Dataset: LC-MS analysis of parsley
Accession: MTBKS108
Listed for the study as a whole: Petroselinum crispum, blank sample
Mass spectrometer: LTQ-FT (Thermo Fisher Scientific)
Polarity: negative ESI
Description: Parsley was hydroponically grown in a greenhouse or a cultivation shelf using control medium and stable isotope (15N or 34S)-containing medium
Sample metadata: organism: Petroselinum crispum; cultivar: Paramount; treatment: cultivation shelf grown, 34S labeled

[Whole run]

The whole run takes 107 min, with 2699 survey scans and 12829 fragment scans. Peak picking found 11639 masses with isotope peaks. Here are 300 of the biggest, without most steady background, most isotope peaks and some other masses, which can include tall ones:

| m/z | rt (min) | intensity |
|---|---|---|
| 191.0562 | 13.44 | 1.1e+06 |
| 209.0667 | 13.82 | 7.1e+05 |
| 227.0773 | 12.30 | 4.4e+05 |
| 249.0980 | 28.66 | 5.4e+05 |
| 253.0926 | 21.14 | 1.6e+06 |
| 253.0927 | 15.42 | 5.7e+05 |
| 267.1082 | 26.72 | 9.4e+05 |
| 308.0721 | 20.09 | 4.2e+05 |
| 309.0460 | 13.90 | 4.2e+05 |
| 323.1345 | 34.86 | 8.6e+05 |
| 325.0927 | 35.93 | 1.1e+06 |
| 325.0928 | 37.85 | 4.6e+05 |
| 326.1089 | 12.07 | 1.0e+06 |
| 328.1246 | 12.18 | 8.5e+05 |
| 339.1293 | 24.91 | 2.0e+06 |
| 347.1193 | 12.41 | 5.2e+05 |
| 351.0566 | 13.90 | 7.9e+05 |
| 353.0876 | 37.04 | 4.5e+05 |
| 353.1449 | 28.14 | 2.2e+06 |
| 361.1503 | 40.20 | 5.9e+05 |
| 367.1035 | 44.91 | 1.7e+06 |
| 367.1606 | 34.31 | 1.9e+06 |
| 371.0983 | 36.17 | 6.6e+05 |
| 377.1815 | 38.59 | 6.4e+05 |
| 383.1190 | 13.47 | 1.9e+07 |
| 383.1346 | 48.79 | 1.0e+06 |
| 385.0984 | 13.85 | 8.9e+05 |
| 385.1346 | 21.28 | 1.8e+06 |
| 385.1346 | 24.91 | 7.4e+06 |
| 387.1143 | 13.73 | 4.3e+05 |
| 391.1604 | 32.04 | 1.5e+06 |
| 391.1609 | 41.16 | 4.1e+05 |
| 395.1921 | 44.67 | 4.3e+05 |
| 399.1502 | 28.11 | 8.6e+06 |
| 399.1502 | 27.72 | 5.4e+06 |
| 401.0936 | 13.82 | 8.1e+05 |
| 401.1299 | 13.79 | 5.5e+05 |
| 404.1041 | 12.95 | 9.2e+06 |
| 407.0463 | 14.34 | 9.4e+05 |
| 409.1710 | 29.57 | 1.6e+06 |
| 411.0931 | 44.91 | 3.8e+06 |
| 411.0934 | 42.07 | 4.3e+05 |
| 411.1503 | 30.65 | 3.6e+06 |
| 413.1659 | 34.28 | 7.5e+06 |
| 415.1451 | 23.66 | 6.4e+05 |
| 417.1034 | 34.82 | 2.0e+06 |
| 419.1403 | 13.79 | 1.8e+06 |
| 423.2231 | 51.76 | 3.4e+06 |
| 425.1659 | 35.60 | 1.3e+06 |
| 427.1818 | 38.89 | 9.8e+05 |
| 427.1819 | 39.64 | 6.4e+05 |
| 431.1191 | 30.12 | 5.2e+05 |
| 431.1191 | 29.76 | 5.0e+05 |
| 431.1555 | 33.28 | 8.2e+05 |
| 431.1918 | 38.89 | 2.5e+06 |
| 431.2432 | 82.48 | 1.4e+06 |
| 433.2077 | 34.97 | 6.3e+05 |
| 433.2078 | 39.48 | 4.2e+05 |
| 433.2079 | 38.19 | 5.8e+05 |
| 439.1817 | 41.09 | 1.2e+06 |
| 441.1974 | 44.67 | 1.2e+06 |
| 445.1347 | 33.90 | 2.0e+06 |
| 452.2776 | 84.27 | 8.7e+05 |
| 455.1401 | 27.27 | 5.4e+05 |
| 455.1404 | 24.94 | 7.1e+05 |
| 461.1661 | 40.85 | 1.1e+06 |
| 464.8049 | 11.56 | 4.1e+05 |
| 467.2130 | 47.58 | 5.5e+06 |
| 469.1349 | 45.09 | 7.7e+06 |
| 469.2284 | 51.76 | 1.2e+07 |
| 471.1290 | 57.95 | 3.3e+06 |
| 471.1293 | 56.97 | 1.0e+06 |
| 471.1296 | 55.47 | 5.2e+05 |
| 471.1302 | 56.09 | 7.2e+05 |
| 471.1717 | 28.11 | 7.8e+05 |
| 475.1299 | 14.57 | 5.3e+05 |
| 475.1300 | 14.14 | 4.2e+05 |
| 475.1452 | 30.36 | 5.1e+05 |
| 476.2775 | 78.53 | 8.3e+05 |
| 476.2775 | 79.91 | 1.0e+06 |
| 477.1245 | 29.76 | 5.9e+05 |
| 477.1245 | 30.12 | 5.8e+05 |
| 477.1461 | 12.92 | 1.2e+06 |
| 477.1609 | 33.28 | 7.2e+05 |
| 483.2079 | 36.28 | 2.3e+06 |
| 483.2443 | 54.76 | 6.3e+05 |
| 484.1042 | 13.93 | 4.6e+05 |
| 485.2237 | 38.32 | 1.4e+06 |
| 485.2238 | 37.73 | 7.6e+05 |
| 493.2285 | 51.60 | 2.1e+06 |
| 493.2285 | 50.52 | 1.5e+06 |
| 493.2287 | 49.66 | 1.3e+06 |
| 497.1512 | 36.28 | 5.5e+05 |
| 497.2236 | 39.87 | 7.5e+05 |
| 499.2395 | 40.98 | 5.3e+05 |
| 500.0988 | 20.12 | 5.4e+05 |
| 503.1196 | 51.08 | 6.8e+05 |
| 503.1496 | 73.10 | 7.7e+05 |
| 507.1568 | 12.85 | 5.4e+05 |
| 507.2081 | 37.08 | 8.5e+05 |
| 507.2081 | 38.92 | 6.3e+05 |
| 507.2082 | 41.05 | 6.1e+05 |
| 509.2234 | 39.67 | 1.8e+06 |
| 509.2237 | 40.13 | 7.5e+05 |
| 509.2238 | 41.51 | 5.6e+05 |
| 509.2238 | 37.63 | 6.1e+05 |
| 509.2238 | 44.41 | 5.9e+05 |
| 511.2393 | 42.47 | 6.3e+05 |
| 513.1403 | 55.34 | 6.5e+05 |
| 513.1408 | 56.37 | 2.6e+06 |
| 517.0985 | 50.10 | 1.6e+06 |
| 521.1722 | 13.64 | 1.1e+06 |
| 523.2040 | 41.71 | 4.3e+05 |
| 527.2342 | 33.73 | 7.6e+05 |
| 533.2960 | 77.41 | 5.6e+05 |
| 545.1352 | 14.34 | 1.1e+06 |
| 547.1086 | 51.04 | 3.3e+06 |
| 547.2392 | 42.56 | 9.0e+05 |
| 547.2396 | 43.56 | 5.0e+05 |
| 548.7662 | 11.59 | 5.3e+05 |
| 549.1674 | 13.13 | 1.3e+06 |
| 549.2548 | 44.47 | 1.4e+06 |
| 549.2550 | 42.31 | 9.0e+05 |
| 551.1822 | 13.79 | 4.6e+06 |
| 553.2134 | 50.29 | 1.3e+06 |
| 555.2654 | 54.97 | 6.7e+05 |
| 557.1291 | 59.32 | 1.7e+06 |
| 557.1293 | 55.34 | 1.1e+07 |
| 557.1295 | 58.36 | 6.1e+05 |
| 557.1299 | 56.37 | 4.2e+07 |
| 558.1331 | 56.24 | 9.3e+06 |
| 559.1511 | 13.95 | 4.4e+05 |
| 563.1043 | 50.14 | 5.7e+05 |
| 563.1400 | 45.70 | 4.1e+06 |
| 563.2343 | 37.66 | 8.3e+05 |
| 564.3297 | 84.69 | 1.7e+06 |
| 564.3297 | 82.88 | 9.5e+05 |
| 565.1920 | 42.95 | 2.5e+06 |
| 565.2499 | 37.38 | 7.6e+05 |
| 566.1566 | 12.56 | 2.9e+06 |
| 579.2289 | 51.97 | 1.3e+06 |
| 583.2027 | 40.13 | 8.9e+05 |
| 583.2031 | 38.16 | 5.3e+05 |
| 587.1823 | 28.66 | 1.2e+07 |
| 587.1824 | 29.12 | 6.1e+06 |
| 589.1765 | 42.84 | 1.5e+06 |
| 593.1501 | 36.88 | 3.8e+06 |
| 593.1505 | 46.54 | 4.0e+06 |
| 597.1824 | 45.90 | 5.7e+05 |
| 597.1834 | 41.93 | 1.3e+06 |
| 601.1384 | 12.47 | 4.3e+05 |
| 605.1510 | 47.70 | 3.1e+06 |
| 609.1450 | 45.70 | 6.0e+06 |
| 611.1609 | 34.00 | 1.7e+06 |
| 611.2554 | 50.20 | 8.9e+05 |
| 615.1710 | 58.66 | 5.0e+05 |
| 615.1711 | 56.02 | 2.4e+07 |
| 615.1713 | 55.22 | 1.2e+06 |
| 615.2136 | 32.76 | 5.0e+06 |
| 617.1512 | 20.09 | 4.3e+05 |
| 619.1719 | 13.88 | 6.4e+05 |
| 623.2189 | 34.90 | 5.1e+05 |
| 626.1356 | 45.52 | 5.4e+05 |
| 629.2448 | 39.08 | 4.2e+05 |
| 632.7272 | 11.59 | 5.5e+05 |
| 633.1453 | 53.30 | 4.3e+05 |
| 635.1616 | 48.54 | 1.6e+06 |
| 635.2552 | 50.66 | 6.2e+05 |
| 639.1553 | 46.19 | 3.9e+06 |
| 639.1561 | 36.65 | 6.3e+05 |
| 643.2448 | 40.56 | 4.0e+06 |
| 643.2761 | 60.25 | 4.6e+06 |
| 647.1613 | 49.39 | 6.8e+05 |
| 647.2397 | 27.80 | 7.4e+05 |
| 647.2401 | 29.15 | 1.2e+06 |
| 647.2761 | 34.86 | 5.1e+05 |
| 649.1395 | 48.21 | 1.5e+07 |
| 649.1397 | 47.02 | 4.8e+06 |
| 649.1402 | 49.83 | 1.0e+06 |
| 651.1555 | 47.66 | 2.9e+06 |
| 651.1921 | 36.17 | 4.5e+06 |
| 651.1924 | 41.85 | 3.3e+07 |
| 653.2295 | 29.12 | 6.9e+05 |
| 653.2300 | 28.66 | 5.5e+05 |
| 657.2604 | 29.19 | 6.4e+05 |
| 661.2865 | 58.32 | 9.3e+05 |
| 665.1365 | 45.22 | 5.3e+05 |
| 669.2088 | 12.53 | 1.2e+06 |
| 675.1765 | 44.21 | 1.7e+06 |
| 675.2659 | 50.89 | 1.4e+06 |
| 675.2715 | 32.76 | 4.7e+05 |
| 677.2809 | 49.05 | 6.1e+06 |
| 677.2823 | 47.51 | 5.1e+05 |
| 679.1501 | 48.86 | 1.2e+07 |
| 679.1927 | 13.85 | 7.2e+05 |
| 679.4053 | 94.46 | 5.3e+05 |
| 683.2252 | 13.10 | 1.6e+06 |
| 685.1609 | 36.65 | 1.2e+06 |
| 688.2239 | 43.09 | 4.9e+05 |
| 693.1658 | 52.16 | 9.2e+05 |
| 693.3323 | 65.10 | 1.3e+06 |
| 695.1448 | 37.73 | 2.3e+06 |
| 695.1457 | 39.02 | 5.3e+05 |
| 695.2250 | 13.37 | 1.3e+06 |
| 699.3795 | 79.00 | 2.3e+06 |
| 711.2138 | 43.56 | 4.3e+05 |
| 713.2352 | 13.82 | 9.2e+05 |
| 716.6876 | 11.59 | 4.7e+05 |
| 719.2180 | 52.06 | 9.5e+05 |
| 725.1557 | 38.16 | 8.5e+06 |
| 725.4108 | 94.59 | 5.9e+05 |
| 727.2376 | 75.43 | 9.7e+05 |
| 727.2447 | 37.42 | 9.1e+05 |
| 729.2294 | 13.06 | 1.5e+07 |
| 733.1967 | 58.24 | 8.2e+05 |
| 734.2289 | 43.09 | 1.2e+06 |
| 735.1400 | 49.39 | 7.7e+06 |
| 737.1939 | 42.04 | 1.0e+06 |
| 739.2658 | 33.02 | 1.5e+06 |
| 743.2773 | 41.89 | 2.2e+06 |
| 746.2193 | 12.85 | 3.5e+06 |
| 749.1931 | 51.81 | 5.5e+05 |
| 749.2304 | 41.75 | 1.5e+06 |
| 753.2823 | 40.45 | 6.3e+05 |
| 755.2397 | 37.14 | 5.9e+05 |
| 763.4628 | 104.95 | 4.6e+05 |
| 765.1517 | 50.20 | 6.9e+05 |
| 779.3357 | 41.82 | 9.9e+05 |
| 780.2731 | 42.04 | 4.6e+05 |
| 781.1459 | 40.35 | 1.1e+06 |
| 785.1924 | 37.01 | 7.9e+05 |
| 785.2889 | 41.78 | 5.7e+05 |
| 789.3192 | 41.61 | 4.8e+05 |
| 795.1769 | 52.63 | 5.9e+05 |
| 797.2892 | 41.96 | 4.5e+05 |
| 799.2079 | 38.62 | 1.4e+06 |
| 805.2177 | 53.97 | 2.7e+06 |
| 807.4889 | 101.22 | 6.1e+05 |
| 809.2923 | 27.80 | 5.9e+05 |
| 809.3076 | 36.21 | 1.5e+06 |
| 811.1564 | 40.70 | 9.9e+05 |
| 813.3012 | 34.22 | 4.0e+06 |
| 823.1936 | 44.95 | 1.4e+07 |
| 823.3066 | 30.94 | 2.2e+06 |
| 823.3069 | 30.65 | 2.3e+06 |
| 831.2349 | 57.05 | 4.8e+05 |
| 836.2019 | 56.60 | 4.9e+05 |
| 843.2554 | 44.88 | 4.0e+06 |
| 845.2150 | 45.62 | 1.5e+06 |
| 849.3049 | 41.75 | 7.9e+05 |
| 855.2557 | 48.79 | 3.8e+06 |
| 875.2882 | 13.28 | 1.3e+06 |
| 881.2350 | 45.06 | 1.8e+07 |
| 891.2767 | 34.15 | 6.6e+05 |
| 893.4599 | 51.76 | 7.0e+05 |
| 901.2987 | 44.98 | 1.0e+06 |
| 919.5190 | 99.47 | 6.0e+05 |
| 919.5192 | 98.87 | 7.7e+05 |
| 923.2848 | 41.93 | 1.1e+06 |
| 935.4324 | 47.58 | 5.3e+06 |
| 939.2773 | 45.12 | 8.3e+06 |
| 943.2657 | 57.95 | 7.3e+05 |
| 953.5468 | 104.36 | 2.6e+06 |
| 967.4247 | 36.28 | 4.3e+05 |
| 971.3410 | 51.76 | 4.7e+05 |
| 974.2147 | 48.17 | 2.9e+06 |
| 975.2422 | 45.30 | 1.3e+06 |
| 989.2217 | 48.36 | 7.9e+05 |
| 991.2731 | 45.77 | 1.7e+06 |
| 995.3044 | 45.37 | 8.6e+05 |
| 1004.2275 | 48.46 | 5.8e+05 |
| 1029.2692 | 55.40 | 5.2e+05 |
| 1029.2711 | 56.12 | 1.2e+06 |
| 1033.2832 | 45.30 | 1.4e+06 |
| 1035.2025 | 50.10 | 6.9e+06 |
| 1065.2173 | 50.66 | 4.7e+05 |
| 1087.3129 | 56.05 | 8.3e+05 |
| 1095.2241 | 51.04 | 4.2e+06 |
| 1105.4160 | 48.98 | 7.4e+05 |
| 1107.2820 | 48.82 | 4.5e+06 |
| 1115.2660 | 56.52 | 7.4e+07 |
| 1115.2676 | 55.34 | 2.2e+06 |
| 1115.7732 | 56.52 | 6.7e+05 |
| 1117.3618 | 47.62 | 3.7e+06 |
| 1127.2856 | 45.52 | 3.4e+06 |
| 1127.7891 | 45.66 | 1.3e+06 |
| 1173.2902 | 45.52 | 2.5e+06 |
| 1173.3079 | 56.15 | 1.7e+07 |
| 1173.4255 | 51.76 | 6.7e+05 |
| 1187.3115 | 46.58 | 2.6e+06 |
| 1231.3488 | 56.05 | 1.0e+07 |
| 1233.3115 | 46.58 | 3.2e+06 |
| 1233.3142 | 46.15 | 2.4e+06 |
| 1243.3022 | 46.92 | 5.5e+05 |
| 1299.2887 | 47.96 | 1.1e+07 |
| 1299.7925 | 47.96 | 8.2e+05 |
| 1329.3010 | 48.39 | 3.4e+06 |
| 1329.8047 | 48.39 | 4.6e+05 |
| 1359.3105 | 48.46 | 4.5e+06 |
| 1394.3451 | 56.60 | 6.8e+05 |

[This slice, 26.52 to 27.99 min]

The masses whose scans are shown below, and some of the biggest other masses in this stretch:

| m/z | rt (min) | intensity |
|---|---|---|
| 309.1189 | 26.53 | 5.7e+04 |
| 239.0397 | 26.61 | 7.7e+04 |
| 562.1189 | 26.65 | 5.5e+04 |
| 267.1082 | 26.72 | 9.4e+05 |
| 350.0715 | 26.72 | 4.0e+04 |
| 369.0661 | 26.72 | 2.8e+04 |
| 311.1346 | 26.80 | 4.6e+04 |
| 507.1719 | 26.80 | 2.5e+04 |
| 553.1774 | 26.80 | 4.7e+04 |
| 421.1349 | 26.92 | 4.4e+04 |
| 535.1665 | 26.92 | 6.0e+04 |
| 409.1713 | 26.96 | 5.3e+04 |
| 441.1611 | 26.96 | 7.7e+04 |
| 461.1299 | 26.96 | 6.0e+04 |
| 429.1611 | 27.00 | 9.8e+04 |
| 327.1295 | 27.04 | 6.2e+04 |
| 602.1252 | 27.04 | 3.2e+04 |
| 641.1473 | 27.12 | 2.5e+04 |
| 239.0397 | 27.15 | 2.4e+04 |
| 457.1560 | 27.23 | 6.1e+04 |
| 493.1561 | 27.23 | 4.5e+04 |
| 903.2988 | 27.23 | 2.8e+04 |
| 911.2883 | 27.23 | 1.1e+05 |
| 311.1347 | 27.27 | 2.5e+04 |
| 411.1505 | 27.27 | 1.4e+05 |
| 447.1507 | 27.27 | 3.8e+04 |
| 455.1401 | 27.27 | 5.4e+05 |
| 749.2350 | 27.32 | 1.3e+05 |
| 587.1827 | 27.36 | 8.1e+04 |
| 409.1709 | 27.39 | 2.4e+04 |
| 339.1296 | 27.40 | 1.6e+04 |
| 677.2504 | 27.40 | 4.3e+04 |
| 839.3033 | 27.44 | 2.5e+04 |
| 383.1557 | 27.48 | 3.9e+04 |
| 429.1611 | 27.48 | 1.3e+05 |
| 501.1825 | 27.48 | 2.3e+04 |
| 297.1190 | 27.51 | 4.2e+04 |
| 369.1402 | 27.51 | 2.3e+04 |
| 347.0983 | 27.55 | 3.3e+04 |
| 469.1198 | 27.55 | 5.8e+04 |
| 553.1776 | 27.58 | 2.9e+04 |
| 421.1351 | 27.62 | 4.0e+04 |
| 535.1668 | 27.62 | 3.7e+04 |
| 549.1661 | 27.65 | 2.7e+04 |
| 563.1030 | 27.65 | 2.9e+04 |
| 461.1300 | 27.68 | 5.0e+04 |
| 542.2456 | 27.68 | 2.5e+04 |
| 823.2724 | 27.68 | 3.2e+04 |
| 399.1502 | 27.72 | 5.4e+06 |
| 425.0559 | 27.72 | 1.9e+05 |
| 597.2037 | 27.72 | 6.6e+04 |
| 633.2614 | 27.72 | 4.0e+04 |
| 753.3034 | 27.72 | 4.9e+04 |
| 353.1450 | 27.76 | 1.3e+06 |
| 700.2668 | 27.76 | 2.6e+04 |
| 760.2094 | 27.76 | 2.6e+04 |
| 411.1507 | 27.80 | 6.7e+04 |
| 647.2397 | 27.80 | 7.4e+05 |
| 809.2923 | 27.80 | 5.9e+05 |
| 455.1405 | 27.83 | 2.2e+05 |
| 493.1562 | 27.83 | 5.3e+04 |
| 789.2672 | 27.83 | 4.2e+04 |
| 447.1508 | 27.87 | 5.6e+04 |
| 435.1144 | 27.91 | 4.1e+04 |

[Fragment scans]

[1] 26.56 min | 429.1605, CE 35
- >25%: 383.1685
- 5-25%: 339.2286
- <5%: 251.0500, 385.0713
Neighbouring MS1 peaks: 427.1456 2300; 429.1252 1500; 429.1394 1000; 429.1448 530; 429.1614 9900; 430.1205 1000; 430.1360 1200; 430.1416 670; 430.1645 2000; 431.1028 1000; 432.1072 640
Candidate ion formulas, none certain: C29H21N2O2- 0.55; C21H25N4O4S- 0.16.

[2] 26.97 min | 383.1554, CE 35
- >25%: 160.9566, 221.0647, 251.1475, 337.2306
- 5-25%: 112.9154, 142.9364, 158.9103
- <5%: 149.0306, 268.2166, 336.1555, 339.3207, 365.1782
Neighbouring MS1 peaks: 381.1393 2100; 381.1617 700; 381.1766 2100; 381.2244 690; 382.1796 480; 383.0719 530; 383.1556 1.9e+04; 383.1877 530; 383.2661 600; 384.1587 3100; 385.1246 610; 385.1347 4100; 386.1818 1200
Best ion formula, uncertain: C15H27O11-. This ion alone may not settle the call. Some main peaks are unassigned, so the spectrum may be mixed.

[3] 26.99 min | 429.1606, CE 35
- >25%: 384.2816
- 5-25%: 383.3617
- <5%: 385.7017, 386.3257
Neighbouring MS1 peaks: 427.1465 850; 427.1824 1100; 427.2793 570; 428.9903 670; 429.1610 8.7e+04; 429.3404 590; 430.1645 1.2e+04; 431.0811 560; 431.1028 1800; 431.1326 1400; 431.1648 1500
Best ion formula, uncertain: C16H29O13-. A better scan would help confirm this. Some main peaks are unassigned, so the spectrum may be mixed.

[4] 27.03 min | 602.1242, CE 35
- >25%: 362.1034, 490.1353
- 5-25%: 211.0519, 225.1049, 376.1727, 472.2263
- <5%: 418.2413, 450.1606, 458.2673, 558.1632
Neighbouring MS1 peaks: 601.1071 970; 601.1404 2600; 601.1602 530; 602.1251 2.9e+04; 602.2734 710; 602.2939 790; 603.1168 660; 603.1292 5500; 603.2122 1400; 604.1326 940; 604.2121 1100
Candidate ion formulas, none certain: C19H29N3O17P- 0.83. Top candidate: [M-H]- of C19H30N3O17P. Under C19H29N3O17P-: assigned ions: 490.1353 C16H29NO14P-, 376.1727 C15H26N3O8-, 211.0519 C12H7N2O2-.

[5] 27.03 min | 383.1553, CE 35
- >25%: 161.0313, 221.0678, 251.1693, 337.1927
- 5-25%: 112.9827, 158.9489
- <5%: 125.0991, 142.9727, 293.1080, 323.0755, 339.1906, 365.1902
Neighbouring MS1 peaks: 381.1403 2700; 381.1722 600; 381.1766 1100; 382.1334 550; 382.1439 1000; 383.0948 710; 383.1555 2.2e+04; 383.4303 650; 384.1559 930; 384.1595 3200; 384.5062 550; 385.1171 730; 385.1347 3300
Best ion formula, uncertain: C15H27O11-.

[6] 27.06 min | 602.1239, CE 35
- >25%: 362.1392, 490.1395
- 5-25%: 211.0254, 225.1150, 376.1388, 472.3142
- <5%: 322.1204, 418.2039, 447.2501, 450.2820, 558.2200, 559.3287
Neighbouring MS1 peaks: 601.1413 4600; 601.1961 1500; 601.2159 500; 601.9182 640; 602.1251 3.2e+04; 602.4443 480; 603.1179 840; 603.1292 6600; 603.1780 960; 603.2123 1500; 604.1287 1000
Candidate ion formulas, none certain: C19H29N3O17P- 0.81. Top candidate: [M-H]- of C19H30N3O17P. Under C19H29N3O17P-: peaks explained: 362.1392 C15H25NO7P-, 211.0254 C9H7O6-.

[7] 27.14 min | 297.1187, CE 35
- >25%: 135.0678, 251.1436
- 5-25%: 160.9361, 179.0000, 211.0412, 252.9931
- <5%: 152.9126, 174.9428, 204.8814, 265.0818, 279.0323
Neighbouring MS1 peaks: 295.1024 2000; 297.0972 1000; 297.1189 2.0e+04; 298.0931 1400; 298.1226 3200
Candidate ion formulas, none certain: C16H17N4S- 0.12.

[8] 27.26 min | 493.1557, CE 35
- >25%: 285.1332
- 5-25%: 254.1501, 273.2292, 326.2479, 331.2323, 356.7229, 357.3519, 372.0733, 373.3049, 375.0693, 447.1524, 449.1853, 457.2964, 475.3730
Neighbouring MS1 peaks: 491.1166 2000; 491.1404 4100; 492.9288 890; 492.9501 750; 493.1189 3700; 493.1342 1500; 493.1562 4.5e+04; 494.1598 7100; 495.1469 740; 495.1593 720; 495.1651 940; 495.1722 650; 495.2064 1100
Best ion formula, uncertain: C20H29O14-.
Peak assignments:
  285.1332 C14H21O6-
  447.1524 C19H27O12- (loss of CH2O2)

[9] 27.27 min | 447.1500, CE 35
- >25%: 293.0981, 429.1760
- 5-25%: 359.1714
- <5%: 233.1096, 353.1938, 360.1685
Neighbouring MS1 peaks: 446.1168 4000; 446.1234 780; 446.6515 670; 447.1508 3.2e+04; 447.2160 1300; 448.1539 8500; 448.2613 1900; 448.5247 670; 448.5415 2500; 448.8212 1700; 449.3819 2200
Best ion formula, uncertain: C19H27O12-. This ion alone may not settle the call. Some main peaks are unassigned, so the spectrum may be mixed.

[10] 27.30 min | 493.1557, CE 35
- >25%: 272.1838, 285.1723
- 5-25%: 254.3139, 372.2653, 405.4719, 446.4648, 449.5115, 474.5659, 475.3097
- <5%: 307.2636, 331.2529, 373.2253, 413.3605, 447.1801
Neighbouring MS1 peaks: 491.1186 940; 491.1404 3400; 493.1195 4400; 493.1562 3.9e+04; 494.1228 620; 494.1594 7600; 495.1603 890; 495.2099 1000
Unassigned.

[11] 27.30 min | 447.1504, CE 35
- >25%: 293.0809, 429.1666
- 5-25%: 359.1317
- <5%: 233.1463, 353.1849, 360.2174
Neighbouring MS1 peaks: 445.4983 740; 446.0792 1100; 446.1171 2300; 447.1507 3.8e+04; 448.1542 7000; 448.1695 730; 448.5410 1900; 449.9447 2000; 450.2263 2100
Best ion formula, uncertain: C19H27O12-. This ion alone may not settle the call. Some main peaks are unassigned, so the spectrum may be mixed.

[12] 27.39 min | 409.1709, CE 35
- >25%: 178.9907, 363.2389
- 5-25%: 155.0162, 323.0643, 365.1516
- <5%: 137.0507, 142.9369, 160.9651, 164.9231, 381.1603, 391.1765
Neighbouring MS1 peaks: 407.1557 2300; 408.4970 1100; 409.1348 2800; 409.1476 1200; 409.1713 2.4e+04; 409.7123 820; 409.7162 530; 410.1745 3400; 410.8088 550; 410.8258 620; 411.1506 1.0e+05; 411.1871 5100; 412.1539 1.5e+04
Composition C17H29O11-; not identified further. A better scan would help confirm this. Some main peaks are unassigned, so the spectrum may be mixed.

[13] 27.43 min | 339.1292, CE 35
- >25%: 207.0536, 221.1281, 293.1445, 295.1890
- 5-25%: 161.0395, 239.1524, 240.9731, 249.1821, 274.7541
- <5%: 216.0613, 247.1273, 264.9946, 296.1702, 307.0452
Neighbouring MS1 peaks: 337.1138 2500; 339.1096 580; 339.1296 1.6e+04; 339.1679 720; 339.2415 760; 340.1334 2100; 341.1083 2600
Best ion formula, uncertain: C13H23O10-. This ion alone may not settle the call. Some main peaks are unassigned, so the spectrum may be mixed.

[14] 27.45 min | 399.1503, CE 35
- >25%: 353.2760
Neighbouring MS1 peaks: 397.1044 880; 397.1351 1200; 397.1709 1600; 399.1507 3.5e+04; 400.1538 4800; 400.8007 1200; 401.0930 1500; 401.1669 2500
Best ion formula, uncertain: C15H27O12-. A better scan would help confirm this. Some main peaks are unassigned, so the spectrum may be mixed.

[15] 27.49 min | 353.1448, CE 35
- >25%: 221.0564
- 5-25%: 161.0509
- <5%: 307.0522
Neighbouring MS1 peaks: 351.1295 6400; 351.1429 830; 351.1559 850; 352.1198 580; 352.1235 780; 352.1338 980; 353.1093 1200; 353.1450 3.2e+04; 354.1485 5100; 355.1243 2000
Best ion formula, uncertain: C14H25O10-. A better scan would help confirm this. Some main peaks are unassigned, so the spectrum may be mixed.

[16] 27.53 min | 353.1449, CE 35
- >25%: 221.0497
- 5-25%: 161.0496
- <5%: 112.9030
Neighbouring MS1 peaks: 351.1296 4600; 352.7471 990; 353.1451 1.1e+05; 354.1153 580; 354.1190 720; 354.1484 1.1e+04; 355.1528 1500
Best ion formula, uncertain: C14H25O10-. A better scan would help confirm this.

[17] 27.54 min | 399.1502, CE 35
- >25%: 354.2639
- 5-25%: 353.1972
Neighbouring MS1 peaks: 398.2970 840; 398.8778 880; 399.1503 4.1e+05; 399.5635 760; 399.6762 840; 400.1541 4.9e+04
Best ion formula, uncertain: C15H27O12-. A better scan would help confirm this. Some main peaks are unassigned, so the spectrum may be mixed.

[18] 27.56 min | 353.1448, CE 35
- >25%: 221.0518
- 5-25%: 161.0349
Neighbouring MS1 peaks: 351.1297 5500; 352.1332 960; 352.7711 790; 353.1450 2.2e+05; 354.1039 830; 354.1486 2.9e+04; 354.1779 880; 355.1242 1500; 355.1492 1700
Best ion formula, uncertain: C14H25O10-. A better scan would help confirm this.

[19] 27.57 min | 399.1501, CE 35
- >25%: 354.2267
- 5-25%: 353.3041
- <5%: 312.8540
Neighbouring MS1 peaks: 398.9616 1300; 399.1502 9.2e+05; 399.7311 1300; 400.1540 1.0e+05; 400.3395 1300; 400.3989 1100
Best ion formula, uncertain: C15H27O12-. A better scan would help confirm this. Some main peaks are unassigned, so the spectrum may be mixed.

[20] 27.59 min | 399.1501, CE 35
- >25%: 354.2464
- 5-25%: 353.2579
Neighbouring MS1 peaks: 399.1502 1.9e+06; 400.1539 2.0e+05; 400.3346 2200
Best ion formula, uncertain: C15H27O12-. A better scan would help confirm this. Some main peaks are unassigned, so the spectrum may be mixed.

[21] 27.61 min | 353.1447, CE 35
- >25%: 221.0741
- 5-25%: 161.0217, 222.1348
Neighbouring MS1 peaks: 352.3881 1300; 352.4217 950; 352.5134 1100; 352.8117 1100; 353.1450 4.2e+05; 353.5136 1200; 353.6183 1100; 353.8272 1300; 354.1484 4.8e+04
Best ion formula, uncertain: C14H25O10-. A better scan would help confirm this. Some main peaks are unassigned, so the spectrum may be mixed.

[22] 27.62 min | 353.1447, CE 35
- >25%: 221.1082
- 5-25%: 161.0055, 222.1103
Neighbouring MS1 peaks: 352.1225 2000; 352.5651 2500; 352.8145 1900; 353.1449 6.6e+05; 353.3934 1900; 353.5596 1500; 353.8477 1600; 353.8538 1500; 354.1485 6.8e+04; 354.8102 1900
Best ion formula, uncertain: C14H25O10-. Some main peaks are unassigned, so the spectrum may be mixed.

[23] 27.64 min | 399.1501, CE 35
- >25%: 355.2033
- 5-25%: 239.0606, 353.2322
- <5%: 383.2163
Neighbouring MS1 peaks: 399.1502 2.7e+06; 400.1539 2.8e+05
Best ion formula, uncertain: C15H27O12-. A better scan would help confirm this. Some main peaks are unassigned, so the spectrum may be mixed.

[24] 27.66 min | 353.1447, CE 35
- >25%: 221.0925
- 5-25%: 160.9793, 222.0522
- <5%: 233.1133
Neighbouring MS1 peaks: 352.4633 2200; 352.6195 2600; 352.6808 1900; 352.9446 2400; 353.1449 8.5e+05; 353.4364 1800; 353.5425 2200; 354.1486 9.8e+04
Best ion formula, uncertain: C14H25O10-. A better scan would help confirm this. Some main peaks are unassigned, so the spectrum may be mixed.

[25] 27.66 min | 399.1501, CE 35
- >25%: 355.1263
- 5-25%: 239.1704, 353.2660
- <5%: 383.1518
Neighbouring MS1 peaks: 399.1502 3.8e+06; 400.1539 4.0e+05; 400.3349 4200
Best ion formula, uncertain: C15H27O12-. This ion alone may not settle the call.
Peak assignments:
  355.1263 C13H23O11- (loss of C2H4O)

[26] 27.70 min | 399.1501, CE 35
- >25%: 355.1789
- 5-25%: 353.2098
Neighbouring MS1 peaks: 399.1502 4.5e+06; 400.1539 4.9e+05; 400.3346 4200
Best ion formula, uncertain: C15H27O12-. This ion alone may not settle the call. Some main peaks are unassigned, so the spectrum may be mixed.

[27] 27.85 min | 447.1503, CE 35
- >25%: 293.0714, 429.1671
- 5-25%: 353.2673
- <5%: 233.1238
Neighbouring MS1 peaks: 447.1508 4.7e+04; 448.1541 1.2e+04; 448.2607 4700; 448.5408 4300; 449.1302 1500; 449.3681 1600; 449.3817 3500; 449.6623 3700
Best ion formula, uncertain: C19H27O12-. This ion alone may not settle the call. Some main peaks are unassigned, so the spectrum may be mixed.

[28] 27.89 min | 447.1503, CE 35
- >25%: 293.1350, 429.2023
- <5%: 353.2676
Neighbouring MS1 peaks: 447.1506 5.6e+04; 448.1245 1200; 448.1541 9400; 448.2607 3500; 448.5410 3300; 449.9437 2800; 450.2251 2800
Best ion formula, uncertain: C19H27O12-. This ion alone may not settle the call. Some main peaks are unassigned, so the spectrum may be mixed.

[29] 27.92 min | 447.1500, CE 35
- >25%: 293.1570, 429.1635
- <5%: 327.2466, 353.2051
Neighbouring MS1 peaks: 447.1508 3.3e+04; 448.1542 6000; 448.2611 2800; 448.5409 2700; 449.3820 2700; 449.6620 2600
Best ion formula, uncertain: C19H27O12-. This ion alone may not settle the call. Some main peaks are unassigned, so the spectrum may be mixed.

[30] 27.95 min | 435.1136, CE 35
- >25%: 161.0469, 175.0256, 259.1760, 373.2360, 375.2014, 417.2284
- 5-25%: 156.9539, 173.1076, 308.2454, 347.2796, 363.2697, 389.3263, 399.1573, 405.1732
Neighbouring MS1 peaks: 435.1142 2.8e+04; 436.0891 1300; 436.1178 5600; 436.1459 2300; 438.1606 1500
Best ion formula, uncertain: C17H23O13-. Some main peaks are unassigned, so the spectrum may be mixed.

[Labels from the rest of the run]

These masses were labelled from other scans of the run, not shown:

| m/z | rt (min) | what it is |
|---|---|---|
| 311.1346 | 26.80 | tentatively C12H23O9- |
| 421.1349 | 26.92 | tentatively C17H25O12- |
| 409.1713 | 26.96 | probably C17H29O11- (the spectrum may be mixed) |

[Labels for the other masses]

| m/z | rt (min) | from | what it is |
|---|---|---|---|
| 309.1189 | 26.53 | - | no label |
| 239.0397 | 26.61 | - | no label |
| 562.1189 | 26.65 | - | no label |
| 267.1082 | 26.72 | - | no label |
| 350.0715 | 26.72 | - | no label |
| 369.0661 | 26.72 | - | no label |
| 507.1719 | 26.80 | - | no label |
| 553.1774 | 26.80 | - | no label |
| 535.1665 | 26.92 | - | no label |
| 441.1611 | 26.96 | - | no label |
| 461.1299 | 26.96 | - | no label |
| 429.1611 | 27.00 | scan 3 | tentatively C16H29O13- (the spectrum may be mixed) |
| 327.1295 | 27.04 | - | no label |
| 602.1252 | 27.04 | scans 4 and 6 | no label |
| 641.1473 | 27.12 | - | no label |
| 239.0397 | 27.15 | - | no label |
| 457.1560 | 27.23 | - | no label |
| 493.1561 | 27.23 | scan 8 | tentatively C20H29O14- |
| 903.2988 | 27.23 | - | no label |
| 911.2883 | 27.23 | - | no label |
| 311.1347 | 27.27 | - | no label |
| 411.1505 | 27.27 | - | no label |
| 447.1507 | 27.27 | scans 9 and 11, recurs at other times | tentatively C19H27O12- (the spectrum may be mixed) (perhaps background, or a peak's tail) |
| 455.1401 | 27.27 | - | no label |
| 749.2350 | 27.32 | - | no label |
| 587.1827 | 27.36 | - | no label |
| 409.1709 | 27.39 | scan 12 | probably C17H29O11- (the spectrum may be mixed) |
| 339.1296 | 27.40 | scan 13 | tentatively C13H23O10- (the spectrum may be mixed) |
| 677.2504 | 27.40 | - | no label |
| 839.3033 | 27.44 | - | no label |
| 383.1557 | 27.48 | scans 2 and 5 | tentatively C15H27O11- (the spectrum may be mixed) |
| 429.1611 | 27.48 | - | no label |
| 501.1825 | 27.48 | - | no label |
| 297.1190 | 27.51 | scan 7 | no label |
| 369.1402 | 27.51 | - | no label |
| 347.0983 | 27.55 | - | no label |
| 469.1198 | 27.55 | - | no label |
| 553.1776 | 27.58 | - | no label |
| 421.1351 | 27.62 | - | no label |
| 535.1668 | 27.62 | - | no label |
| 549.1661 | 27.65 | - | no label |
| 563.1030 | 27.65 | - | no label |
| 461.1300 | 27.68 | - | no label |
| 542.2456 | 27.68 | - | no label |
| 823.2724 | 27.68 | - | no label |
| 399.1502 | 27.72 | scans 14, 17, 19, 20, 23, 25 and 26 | tentatively C15H27O12- (the spectrum may be mixed) |
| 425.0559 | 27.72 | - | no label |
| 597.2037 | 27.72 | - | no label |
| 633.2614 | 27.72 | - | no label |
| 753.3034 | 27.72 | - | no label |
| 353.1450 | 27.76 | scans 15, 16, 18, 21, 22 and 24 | tentatively C14H25O10- (the spectrum may be mixed) |
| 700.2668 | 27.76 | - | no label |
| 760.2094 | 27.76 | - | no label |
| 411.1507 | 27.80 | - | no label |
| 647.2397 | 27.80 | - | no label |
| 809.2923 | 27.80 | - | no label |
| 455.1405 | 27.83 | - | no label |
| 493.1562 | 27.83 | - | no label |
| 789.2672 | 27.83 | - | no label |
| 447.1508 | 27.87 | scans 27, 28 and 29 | tentatively C19H27O12- (the spectrum may be mixed) |
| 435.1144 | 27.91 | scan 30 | tentatively C17H23O13- (the spectrum may be mixed) |